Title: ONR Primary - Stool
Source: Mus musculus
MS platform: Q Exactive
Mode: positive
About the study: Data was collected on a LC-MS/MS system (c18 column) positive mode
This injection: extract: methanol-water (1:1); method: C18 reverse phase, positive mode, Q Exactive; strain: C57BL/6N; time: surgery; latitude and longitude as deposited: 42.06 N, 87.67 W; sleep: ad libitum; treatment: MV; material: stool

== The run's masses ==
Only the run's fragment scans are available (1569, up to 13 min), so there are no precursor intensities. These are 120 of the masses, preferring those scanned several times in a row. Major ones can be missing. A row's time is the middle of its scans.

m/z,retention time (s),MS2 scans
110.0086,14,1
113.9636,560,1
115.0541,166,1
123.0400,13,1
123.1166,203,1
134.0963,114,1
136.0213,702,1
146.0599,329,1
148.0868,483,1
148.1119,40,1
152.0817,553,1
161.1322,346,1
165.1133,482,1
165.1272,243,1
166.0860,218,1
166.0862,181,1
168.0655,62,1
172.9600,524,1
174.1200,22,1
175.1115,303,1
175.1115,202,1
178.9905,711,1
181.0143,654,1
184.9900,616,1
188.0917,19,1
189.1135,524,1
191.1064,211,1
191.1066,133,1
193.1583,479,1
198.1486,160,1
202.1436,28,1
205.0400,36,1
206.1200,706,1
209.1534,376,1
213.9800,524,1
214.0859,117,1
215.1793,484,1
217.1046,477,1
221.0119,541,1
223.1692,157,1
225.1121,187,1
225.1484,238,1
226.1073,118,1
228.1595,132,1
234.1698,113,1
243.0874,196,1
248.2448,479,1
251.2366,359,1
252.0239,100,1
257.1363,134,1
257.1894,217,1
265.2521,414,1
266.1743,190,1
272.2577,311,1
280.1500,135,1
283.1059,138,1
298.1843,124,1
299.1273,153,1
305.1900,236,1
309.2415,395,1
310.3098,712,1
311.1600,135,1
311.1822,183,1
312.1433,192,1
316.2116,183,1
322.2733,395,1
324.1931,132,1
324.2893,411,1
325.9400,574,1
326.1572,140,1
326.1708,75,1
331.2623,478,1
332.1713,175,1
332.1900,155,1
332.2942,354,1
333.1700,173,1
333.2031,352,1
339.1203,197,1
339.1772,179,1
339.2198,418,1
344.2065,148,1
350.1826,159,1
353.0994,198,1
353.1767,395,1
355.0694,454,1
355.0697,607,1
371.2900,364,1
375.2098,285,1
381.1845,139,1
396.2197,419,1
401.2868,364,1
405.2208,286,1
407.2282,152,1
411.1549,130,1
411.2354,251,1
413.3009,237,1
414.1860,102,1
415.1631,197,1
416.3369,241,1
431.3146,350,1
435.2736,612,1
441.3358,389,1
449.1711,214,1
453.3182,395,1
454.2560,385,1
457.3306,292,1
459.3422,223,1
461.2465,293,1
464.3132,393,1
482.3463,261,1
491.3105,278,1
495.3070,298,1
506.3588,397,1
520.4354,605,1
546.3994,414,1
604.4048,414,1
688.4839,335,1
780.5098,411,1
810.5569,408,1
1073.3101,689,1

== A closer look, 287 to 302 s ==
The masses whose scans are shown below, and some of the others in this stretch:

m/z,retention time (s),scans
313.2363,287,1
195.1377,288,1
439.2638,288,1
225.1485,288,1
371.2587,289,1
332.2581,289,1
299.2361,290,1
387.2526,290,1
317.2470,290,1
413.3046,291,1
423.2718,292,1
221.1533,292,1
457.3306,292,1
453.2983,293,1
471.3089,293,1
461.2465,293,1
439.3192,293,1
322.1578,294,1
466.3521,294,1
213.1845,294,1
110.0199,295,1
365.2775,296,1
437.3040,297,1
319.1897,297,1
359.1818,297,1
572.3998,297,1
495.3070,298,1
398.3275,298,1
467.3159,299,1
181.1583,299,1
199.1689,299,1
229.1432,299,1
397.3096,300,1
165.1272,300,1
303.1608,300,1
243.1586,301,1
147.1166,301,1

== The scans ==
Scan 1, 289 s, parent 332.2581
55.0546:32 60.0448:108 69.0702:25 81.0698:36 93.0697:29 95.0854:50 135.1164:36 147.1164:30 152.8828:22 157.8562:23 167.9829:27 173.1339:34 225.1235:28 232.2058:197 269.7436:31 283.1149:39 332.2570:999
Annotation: The ion is C21H34NO2+.
Peak assignments: m/z 55.0546 C4H7+ | m/z 60.0448 C2H6NO+ | m/z 69.0702 C5H9+ | m/z 81.0698 C6H9+ | m/z 93.0697 C7H9+ | m/z 95.0854 C7H11+ | m/z 135.1164 C10H15+ | m/z 147.1164 C11H15+ | m/z 232.2058 C16H26N+ | m/z 332.2570 C21H34NO2+ (precursor)
Structure candidates for C21H33NO2 [M+H]+, most likely first: CC(=O)NC1CCC2(C)C(CCC3C4CCC(=O)C4(C)CCC32)C1: 0.13 | not listed: 0.87

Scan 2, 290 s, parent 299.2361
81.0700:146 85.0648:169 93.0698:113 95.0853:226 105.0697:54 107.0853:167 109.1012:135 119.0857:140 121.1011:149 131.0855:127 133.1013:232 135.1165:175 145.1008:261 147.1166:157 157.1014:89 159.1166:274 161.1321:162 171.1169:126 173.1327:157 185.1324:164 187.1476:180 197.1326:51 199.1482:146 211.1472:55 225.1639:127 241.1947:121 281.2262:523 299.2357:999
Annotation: The ion is C21H31O+. Likely class: Steroids and steroid derivatives.
Peak assignments: m/z 81.0700 C6H9+ | m/z 85.0648 C5H9O+ | m/z 93.0698 C7H9+ | m/z 95.0853 C7H11+ | m/z 105.0697 C8H9+ | m/z 107.0853 C8H11+ | m/z 109.1012 C8H13+ | m/z 119.0857 C9H11+ | m/z 121.1011 C9H13+ | m/z 131.0855 C10H11+ | m/z 133.1013 C10H13+ | m/z 135.1165 C10H15+ | m/z 145.1008 C11H13+ | m/z 147.1166 C11H15+ | m/z 157.1014 C12H13+ | m/z 159.1166 C12H15+ | m/z 161.1321 C12H17+ | m/z 171.1169 C13H15+ | m/z 173.1327 C13H17+ | m/z 185.1324 C14H17+ | m/z 187.1476 C14H19+ | m/z 197.1326 C15H17+ | m/z 199.1482 C15H19+ | m/z 211.1472 C16H19+ (C5H12O lost) | m/z 225.1639 C17H21+ (C4H10O lost) | m/z 241.1947 C18H25+ (C3H6O lost) | m/z 281.2262 C21H29+ (H2O lost) | m/z 299.2357 C21H31O+ (precursor)

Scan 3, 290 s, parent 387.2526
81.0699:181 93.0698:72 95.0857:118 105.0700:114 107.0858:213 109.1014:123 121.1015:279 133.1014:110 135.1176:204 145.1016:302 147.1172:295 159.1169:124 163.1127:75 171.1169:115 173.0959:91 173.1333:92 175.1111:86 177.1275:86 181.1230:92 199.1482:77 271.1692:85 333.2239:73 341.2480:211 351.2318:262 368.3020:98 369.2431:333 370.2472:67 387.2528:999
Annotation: The ion is C24H35O4+. Likely class: Steroids and steroid derivatives.
Peak assignments: m/z 81.0699 C6H9+ | m/z 93.0698 C7H9+ | m/z 95.0857 C7H11+ | m/z 105.0700 C8H9+ | m/z 107.0858 C8H11+ | m/z 109.1014 C8H13+ | m/z 121.1015 C9H13+ | m/z 133.1014 C10H13+ | m/z 135.1176 C10H15+ | m/z 145.1016 C11H13+ | m/z 147.1172 C11H15+ | m/z 159.1169 C12H15+ | m/z 171.1169 C13H15+ | m/z 173.0959 C12H13O+ | m/z 175.1111 C12H15O+ | m/z 177.1275 C12H17O+ | m/z 181.1230 C11H17O2+ | m/z 199.1482 C15H19+ | m/z 271.1692 C18H23O2+ | m/z 341.2480 C23H33O2+ (CH2O2 lost) | m/z 351.2318 C24H31O2+ (2 H2O lost) | m/z 369.2431 C24H33O3+ (H2O lost) | m/z 387.2528 C24H35O4+ (precursor)

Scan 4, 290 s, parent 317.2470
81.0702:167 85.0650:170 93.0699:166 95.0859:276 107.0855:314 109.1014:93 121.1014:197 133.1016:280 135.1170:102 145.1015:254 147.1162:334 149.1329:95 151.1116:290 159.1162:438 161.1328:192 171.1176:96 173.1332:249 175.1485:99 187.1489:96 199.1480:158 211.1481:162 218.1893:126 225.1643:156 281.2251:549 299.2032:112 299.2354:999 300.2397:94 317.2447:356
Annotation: Tentative: pregnenolone (C21H32O2, [M+H]+), CC(=O)C1CCC2C3CC=C4CC(O)CCC4(C)C3CCC12C, or a close isomer. Class: Lipids and lipid-like molecules > Steroids and steroid derivatives.
Peak assignments: m/z 81.0702 C6H9+ | m/z 85.0650 C5H9O+ | m/z 93.0699 C7H9+ | m/z 95.0859 C7H11+ | m/z 107.0855 C8H11+ | m/z 109.1014 C8H13+ | m/z 121.1014 C9H13+ | m/z 133.1016 C10H13+ | m/z 135.1170 C10H15+ | m/z 145.1015 C11H13+ | m/z 147.1162 C11H15+ | m/z 149.1329 C11H17+ | m/z 151.1116 C10H15O+ | m/z 159.1162 C12H15+ | m/z 161.1328 C12H17+ | m/z 171.1176 C13H15+ | m/z 173.1332 C13H17+ | m/z 175.1485 C13H19+ | m/z 187.1489 C14H19+ | m/z 199.1480 C15H19+ | m/z 281.2251 C21H29+ (2 H2O lost) | m/z 299.2354 C21H31O+ (H2O lost) | m/z 317.2447 C21H33O2+ (precursor)

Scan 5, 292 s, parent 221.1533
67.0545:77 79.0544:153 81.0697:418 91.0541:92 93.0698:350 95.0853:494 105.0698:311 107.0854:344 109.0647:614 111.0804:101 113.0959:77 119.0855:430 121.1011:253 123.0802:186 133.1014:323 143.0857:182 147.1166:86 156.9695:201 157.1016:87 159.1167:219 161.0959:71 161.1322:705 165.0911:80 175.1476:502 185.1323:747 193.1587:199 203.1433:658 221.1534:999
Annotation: The ion is C14H21O2+.
Peak assignments: m/z 67.0545 C5H7+ | m/z 79.0544 C6H7+ | m/z 81.0697 C6H9+ | m/z 91.0541 C7H7+ | m/z 93.0698 C7H9+ | m/z 95.0853 C7H11+ | m/z 105.0698 C8H9+ | m/z 107.0854 C8H11+ | m/z 109.0647 C7H9O+ | m/z 111.0804 C7H11O+ | m/z 113.0959 C7H13O+ | m/z 119.0855 C9H11+ | m/z 121.1011 C9H13+ | m/z 123.0802 C8H11O+ (C6H10O lost) | m/z 133.1014 C10H13+ (C4H8O2 lost) | m/z 143.0857 C11H11+ | m/z 147.1166 C11H15+ (C3H6O2 lost) | m/z 157.1016 C12H13+ | m/z 159.1167 C12H15+ (C2H6O2 lost) | m/z 161.0959 C11H13O+ (C3H8O lost) | m/z 161.1322 C12H17+ (C2H4O2 lost) | m/z 165.0911 C10H13O2+ (C4H8 lost) | m/z 175.1476 C13H19+ (CH2O2 lost) | m/z 185.1323 C14H17+ (2 H2O lost) | m/z 193.1587 C13H21O+ (CO lost) | m/z 203.1433 C14H19O+ (H2O lost) | m/z 221.1534 C14H21O2+ (precursor)

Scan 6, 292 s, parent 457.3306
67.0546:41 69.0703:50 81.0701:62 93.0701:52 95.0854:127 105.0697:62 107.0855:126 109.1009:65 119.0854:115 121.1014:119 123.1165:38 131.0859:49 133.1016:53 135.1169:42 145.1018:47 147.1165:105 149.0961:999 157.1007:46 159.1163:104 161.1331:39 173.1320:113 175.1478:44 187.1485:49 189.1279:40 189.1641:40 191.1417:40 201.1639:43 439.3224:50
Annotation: The ion is C29H45O4+.
Peak assignments: m/z 67.0546 C5H7+ | m/z 69.0703 C5H9+ | m/z 81.0701 C6H9+ | m/z 93.0701 C7H9+ | m/z 95.0854 C7H11+ | m/z 105.0697 C8H9+ | m/z 107.0855 C8H11+ | m/z 109.1009 C8H13+ | m/z 119.0854 C9H11+ | m/z 121.1014 C9H13+ | m/z 131.0859 C10H11+ | m/z 133.1016 C10H13+ | m/z 135.1169 C10H15+ | m/z 145.1018 C11H13+ | m/z 147.1165 C11H15+ | m/z 149.0961 C10H13O+ | m/z 157.1007 C12H13+ | m/z 159.1163 C12H15+ | m/z 173.1320 C13H17+ | m/z 175.1478 C13H19+ | m/z 187.1485 C14H19+ | m/z 201.1639 C15H21+

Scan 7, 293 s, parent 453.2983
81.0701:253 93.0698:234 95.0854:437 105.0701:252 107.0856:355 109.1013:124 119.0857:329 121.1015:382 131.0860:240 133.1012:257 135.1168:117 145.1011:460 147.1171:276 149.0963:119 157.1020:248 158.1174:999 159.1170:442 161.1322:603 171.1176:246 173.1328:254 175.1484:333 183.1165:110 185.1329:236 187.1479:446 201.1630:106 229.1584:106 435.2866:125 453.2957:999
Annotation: Mass differences fit H2O to 435.2866. By mass alone: 173.1328 C13H17+, 161.1322 C12H17+, 159.1170 C12H15+, 158.1174 C8H16NO2+, 149.0963 C10H13O+, 147.1171 C11H15+, 145.1011 C11H13+, 135.1168 C10H15+, 133.1012 C10H13+, 131.0860 C10H11+, 121.1015 C9H13+, 119.0857 C9H11+, 109.1013 C8H13+, 107.0856 C8H11+, 105.0701 C8H9+, 95.0854 C7H11+, 93.0698 C7H9+, 81.0701 C6H9+. Formula: undetermined. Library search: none.

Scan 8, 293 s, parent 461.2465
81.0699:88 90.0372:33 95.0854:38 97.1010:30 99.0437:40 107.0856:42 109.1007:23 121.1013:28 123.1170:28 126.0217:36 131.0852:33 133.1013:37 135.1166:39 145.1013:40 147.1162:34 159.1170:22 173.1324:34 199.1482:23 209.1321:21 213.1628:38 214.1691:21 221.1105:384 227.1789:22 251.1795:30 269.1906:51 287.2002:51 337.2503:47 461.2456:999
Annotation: Formula candidates: C25H37N2O4S+ 0.63. If right, neutral C25H36N2O4S, [M+H]+. If C25H37N2O4S+: assigned product ions: 287.2002 C19H27O2+, 269.1906 C19H25O+, 227.1789 C17H23+, 221.1105 C12H17N2S+, 213.1628 C16H21+, 199.1482 C15H19+, 173.1324 C13H17+, 159.1170 C12H15+, 147.1162 C11H15+, 145.1013 C11H13+, 135.1166 C10H15+, 133.1013 C10H13+, 131.0852 C10H11+, 126.0217 C2H8NO3S+, 123.1170 C9H15+, 121.1013 C9H13+, 109.1007 C8H13+, 107.0856 C8H11+, 99.0437 C5H7O2+, 97.1010 C7H13+, 95.0854 C7H11+, 90.0372 C3H8NS+, 81.0699 C6H9+. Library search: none.

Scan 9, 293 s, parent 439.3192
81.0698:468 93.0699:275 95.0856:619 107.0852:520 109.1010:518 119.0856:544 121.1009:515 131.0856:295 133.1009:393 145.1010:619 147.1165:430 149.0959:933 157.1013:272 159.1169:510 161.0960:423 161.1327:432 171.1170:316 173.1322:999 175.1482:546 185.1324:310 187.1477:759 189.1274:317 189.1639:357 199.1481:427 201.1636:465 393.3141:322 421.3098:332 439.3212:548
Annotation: The ion is C29H43O3+.
Peak assignments: m/z 81.0698 C6H9+ | m/z 93.0699 C7H9+ | m/z 95.0856 C7H11+ | m/z 107.0852 C8H11+ | m/z 109.1010 C8H13+ | m/z 119.0856 C9H11+ | m/z 121.1009 C9H13+ | m/z 131.0856 C10H11+ | m/z 133.1009 C10H13+ | m/z 145.1010 C11H13+ | m/z 147.1165 C11H15+ | m/z 149.0959 C10H13O+ | m/z 157.1013 C12H13+ | m/z 159.1169 C12H15+ | m/z 161.0960 C11H13O+ | m/z 161.1327 C12H17+ | m/z 171.1170 C13H15+ | m/z 173.1322 C13H17+ | m/z 175.1482 C13H19+ | m/z 185.1324 C14H17+ | m/z 187.1477 C14H19+ | m/z 189.1274 C13H17O+ | m/z 189.1639 C14H21+ | m/z 199.1481 C15H19+ | m/z 201.1636 C15H21+ | m/z 393.3141 C28H41O+ (CH2O2 lost) | m/z 421.3098 C29H41O2+ (H2O lost) | m/z 439.3212 C29H43O3+ (precursor)

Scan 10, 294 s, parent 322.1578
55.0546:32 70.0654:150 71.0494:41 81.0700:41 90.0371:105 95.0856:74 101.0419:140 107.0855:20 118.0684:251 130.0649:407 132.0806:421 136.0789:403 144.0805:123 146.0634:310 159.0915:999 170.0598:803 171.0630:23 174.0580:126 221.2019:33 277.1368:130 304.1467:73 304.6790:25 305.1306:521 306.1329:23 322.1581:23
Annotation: Formula only (level 4): C16H23N3O2S, [M+H]+.
Peak assignments: m/z 70.0654 C4H8N+ | m/z 71.0494 C4H7O+ | m/z 81.0700 C6H9+ | m/z 90.0371 C3H8NS+ | m/z 95.0856 C7H11+ | m/z 101.0419 C5H9S+ | m/z 118.0684 C5H12NS+ | m/z 130.0649 C9H8N+ | m/z 132.0806 C9H10N+ | m/z 136.0789 C5H14NOS+ | m/z 144.0805 C10H10N+ | m/z 146.0634 C6H12NOS+ | m/z 159.0915 C10H11N2+ | m/z 170.0598 C11H8NO+ | m/z 174.0580 C7H12NO2S+ | m/z 277.1368 C15H21N2OS+ (CH3NO lost) | m/z 304.1467 C16H22N3OS+ (H2O lost) | m/z 305.1306 C16H21N2O2S+ (NH3 lost) | m/z 322.1581 C16H24N3O2S+ (precursor)

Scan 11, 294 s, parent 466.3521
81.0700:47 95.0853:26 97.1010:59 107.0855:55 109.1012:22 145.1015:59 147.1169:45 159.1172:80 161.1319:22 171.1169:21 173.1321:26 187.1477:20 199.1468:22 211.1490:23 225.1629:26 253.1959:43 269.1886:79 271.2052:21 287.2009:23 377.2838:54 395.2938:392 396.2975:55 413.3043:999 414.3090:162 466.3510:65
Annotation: Level 3: related to the [M+NH4]+ ion of trihydroxycholestanoic acid, CC(CCCC(C)C1CCC2C3C(O)CC4CC(O)CCC4(C)C3CC(O)C12C)C(=O)O, with -H2 (-2.0157 Da). 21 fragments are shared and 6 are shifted. Ion C27H48NO5+, neutral C27H44O5. Suggests two fewer hydrogens (one more ring or double bond). The scaffold is a hypothesis.
Peak assignments: m/z 81.0700 C6H9+ | m/z 95.0853 C7H11+ | m/z 97.1010 C7H13+ | m/z 107.0855 C8H11+ | m/z 109.1012 C8H13+ | m/z 145.1015 C11H13+ | m/z 147.1169 C11H15+ | m/z 159.1172 C12H15+ | m/z 161.1319 C12H17+ | m/z 171.1169 C13H15+ | m/z 173.1321 C13H17+ | m/z 187.1477 C14H19+ | m/z 225.1629 C17H21+ | m/z 253.1959 C19H25+ | m/z 377.2838 C27H37O+ | m/z 395.2938 C27H39O2+ | m/z 413.3043 C27H41O3+ (2 H2O + NH3 lost) | m/z 466.3510 C27H48NO5+ (precursor)

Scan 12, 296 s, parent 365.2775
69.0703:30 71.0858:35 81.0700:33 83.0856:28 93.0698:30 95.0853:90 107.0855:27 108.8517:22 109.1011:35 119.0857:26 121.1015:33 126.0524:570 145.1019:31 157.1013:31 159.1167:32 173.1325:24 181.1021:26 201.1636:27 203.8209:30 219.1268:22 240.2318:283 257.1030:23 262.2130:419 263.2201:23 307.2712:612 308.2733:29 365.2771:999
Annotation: [M+Na]+ of C19H38N2O3: Lauramidopropyl betaine, CCCCCCCCCCCC(=O)NCCC[N+](C)(C)CC(=O)[O-], or an isomer much like it. Likely class: Carboxylic acids and derivatives.
Peak assignments: m/z 69.0703 C5H9+ | m/z 71.0858 C5H11+ | m/z 81.0700 C6H9+ | m/z 83.0856 C6H11+ | m/z 93.0698 C7H9+ | m/z 95.0853 C7H11+ | m/z 107.0855 C8H11+ | m/z 109.1011 C8H13+ | m/z 119.0857 C9H11+ | m/z 121.1015 C9H13+ | m/z 126.0524 C4H9NNaO2+ | m/z 145.1019 C11H13+ | m/z 157.1013 C12H13+ | m/z 159.1167 C12H15+ | m/z 240.2318 C15H30NO+ | m/z 262.2130 C15H29NNaO+ | m/z 307.2712 C17H36N2NaO+ (C2H2O2 lost) | m/z 365.2771 C19H38N2NaO3+ (precursor)

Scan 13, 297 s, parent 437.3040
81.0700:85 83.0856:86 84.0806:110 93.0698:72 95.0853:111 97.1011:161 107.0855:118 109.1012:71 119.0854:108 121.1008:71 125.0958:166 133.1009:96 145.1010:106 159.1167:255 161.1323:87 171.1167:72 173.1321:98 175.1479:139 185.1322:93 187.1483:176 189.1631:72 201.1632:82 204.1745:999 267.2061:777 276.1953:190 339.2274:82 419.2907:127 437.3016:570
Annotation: By mass alone: 173.1321 C13H17+, 171.1167 C13H15+, 161.1323 C12H17+, 159.1167 C12H15+, 145.1010 C11H13+, 133.1009 C10H13+, 125.0958 C8H13O+, 121.1008 C9H13+, 119.0854 C9H11+, 109.1012 C8H13+, 107.0855 C8H11+, 97.1011 C7H13+, 95.0853 C7H11+, 93.0698 C7H9+, 84.0806 C5H10N+, 83.0856 C6H11+, 81.0700 C6H9+. Formula: undetermined. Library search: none.

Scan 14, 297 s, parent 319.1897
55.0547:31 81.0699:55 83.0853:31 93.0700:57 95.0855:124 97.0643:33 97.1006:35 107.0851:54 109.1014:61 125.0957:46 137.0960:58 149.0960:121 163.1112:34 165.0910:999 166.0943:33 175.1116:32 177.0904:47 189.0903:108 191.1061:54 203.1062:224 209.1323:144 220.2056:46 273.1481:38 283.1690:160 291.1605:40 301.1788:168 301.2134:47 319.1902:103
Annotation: C19H27O4+; most likely C19H26O4 as [M+H]+. No structure assigned.
Peak assignments: m/z 81.0699 C6H9+ | m/z 93.0700 C7H9+ | m/z 95.0855 C7H11+ | m/z 107.0851 C8H11+ | m/z 109.1014 C8H13+ | m/z 125.0957 C8H13O+ | m/z 137.0960 C9H13O+ | m/z 149.0960 C10H13O+ | m/z 165.0910 C10H13O2+ | m/z 177.0904 C11H13O2+ | m/z 189.0903 C12H13O2+ | m/z 191.1061 C12H15O2+ | m/z 203.1062 C13H15O2+ | m/z 209.1323 C16H17+ | m/z 283.1690 C19H23O2+ (2 H2O lost) | m/z 301.1788 C19H25O3+ (H2O lost) | m/z 319.1902 C19H27O4+ (precursor)
Structure candidates for C19H26O4 [M+H]+, most likely first: Cc1c(C)c2c(c(C)c1O)C=CC(C)(CCCC(C)C(=O)O)O2 (in silico): 0.12 | not listed: 0.88

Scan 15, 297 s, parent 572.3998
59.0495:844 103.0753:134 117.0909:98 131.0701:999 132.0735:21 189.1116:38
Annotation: C27H58NO11+; most likely C27H54O11 as [M+NH4]+. No structure assigned.
Peak assignments: m/z 59.0495 C3H7O+ | m/z 103.0753 C5H11O2+ | m/z 117.0909 C6H13O2+ | m/z 131.0701 C6H11O3+
Structure candidates for C27H54O11 [M+NH4]+, most likely first: CC(O)COC(C)COC(C)COC(C)COC(C)COC(C)COC(C)COC(C)COC(C)C(=O)O (in silico): 0.10 | CC(O)COC(C)COC(C)COC(C)C(=O)OC(C)COC(C)COC(C)COC(C)COC(C)CO: 0.08 | CC(O)COC(C)COC(C)COC(C)COC(C)COC(C)COC(C)COC(C)COCCC(=O)O: 0.07 | not listed: 0.75

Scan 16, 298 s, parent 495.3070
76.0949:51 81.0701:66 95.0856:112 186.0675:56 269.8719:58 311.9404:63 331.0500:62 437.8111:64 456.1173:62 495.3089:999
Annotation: The ion is C29H44NaO5+. This ion alone may not settle the call.

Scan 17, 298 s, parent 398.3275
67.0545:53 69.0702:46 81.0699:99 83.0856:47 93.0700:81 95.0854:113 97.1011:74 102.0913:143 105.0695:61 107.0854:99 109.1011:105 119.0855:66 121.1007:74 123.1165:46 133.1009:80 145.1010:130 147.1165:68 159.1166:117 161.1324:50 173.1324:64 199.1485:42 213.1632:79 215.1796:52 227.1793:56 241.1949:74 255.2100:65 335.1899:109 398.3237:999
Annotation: Ion formula probably C23H44NO4+.
Peak assignments: m/z 67.0545 C5H7+ | m/z 69.0702 C5H9+ | m/z 81.0699 C6H9+ | m/z 83.0856 C6H11+ | m/z 93.0700 C7H9+ | m/z 95.0854 C7H11+ | m/z 97.1011 C7H13+ | m/z 102.0913 C5H12NO+ | m/z 105.0695 C8H9+ | m/z 107.0854 C8H11+ | m/z 109.1011 C8H13+ | m/z 119.0855 C9H11+ | m/z 121.1007 C9H13+ | m/z 123.1165 C9H15+ | m/z 133.1009 C10H13+ | m/z 145.1010 C11H13+ | m/z 147.1165 C11H15+ | m/z 159.1166 C12H15+ | m/z 161.1324 C12H17+ | m/z 173.1324 C13H17+ | m/z 199.1485 C15H19+ | m/z 213.1632 C16H21+ | m/z 215.1796 C16H23+ | m/z 398.3237 C23H44NO4+ (precursor)

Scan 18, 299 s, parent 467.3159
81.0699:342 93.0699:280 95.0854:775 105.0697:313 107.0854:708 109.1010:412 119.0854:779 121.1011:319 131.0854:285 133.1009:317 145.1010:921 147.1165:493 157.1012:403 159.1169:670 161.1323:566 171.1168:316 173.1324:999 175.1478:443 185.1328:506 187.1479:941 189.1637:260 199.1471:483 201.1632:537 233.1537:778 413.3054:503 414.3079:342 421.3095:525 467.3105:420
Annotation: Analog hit: Asiatic Acid | CC1CCC2(C(=O)O)CCC3(C)C(=CCC4C5(C)CC(O)C(O)C(C)(CO)C5CCC43C)C2C1C | [M+H-H2O]+ | delta -4.0313 | -H4. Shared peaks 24, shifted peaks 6. Ion formula C30H43O4+. The link is tentative.
Peak assignments: m/z 81.0699 C6H9+ | m/z 93.0699 C7H9+ | m/z 95.0854 C7H11+ | m/z 105.0697 C8H9+ | m/z 107.0854 C8H11+ | m/z 109.1010 C8H13+ | m/z 119.0854 C9H11+ | m/z 121.1011 C9H13+ | m/z 131.0854 C10H11+ | m/z 133.1009 C10H13+ | m/z 145.1010 C11H13+ | m/z 147.1165 C11H15+ | m/z 157.1012 C12H13+ | m/z 159.1169 C12H15+ | m/z 161.1323 C12H17+ | m/z 171.1168 C13H15+ | m/z 173.1324 C13H17+ | m/z 175.1478 C13H19+ | m/z 185.1328 C14H17+ | m/z 187.1479 C14H19+ | m/z 189.1637 C14H21+ | m/z 199.1471 C15H19+ | m/z 201.1632 C15H21+ | m/z 421.3095 C29H41O2+ (CH2O2 lost) | m/z 467.3105 C30H43O4+ (precursor)

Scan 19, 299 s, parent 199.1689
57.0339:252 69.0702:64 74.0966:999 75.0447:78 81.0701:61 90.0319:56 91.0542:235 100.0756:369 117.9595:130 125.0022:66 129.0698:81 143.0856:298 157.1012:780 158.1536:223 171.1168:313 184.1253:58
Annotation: C12H23O2+; most likely C12H22O2 as [M+H]+. No structure assigned.

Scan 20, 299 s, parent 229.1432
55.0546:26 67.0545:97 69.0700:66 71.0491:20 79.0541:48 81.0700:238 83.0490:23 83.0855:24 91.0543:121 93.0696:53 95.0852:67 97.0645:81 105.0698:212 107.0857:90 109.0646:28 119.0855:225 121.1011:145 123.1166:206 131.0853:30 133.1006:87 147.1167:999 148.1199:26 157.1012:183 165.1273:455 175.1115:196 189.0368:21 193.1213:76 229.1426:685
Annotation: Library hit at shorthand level: FA 12:2;O2 | C12H20O4 | [M+H]+. Only the carbons, unsaturation and extra oxygens of the chain are known. Belongs to fatty acid.
Peak assignments: m/z 55.0546 C4H7+ | m/z 67.0545 C5H7+ | m/z 69.0700 C5H9+ | m/z 71.0491 C4H7O+ | m/z 79.0541 C6H7+ | m/z 81.0700 C6H9+ | m/z 83.0490 C5H7O+ | m/z 83.0855 C6H11+ | m/z 91.0543 C7H7+ | m/z 93.0696 C7H9+ | m/z 95.0852 C7H11+ | m/z 97.0645 C6H9O+ | m/z 105.0698 C8H9+ | m/z 107.0857 C8H11+ | m/z 109.0646 C7H9O+ | m/z 119.0855 C9H11+ | m/z 121.1011 C9H13+ | m/z 123.1166 C9H15+ | m/z 133.1006 C10H13+ | m/z 147.1167 C11H15+ | m/z 157.1012 C12H13+ | m/z 165.1273 C11H17O+ (CH2O2 + H2O lost) | m/z 175.1115 C12H15O+ (3 H2O lost) | m/z 193.1213 C12H17O2+ (2 H2O lost) | m/z 229.1426 C12H21O4+ (precursor)

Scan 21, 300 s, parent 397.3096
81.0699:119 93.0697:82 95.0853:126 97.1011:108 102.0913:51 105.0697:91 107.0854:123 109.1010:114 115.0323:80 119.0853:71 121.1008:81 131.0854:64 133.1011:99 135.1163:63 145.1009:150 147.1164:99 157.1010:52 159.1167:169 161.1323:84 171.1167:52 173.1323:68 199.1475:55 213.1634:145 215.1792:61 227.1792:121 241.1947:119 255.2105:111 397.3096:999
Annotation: The ion is C27H41O2+. Likely class: Steroids and steroid derivatives.
Peak assignments: m/z 81.0699 C6H9+ | m/z 93.0697 C7H9+ | m/z 95.0853 C7H11+ | m/z 97.1011 C7H13+ | m/z 105.0697 C8H9+ | m/z 107.0854 C8H11+ | m/z 109.1010 C8H13+ | m/z 119.0853 C9H11+ | m/z 121.1008 C9H13+ | m/z 131.0854 C10H11+ | m/z 133.1011 C10H13+ | m/z 135.1163 C10H15+ | m/z 145.1009 C11H13+ | m/z 147.1164 C11H15+ | m/z 157.1010 C12H13+ | m/z 159.1167 C12H15+ | m/z 161.1323 C12H17+ | m/z 171.1167 C13H15+ | m/z 173.1323 C13H17+ | m/z 199.1475 C15H19+ | m/z 213.1634 C16H21+ | m/z 215.1792 C16H23+ | m/z 227.1792 C17H23+ | m/z 241.1947 C18H25+ | m/z 255.2105 C19H27+ | m/z 397.3096 C27H41O2+ (precursor)

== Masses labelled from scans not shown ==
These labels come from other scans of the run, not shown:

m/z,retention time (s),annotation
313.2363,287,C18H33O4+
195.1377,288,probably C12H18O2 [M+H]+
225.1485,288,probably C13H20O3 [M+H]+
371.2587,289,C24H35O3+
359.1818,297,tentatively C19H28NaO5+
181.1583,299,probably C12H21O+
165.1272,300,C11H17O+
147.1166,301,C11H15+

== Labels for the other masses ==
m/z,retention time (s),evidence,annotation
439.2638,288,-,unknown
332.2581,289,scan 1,C21H34NO2+
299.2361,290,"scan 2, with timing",probably [M+H-H2O]+ of the molecule that gives 317.2470 (tentatively pregnenolone or an isomer)
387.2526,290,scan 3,C24H35O4+
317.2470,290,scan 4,"tentatively pregnenolone or an isomer, C21H32O2 [M+H]+"
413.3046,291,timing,probably [M+H-2H2O]+ of the molecule that gives 466.3521 (C27H44O5)
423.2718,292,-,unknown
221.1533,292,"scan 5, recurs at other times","C14H21O2+ (perhaps background, or a peak's tail)"
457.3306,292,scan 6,C29H45O4+
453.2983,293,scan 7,unknown
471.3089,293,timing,probably [M+Na]+ of the molecule that gives 466.3521 (C27H44O5)
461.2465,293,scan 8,unknown
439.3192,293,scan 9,C29H43O3+
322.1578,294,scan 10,probably C16H23N3O2S [M+H]+
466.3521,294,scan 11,probably C27H44O5 [M+NH4]+
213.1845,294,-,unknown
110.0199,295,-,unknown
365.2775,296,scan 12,"Lauramidopropyl betaine or an isomer, C19H38N2O3 [M+Na]+, usually a lab contaminant"
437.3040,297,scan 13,unknown
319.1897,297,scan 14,probably C19H26O4 [M+H]+
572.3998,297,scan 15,probably C27H54O11 [M+NH4]+
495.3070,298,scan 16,probably C29H44NaO5+
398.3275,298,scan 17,tentatively C23H44NO4+
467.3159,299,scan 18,C30H43O4+
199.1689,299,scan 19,probably C12H22O2 [M+H]+
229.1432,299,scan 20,"putatively FA 12:2;O2, C12H20O4 [M+H]+"
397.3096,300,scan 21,C27H41O2+
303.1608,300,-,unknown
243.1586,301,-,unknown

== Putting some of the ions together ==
- At 290 s, 2 masses probably come from one molecule, tentatively pregnenolone or an isomer (C21H32O2): 317.2470 [M+H]+ and 299.2361 [M+H-H2O]+.
- At 294 s, 3 masses probably come from one molecule, C27H44O5: 466.3521 [M+NH4]+, 471.3089 [M+Na]+ and 413.3046 [M+H-2H2O]+.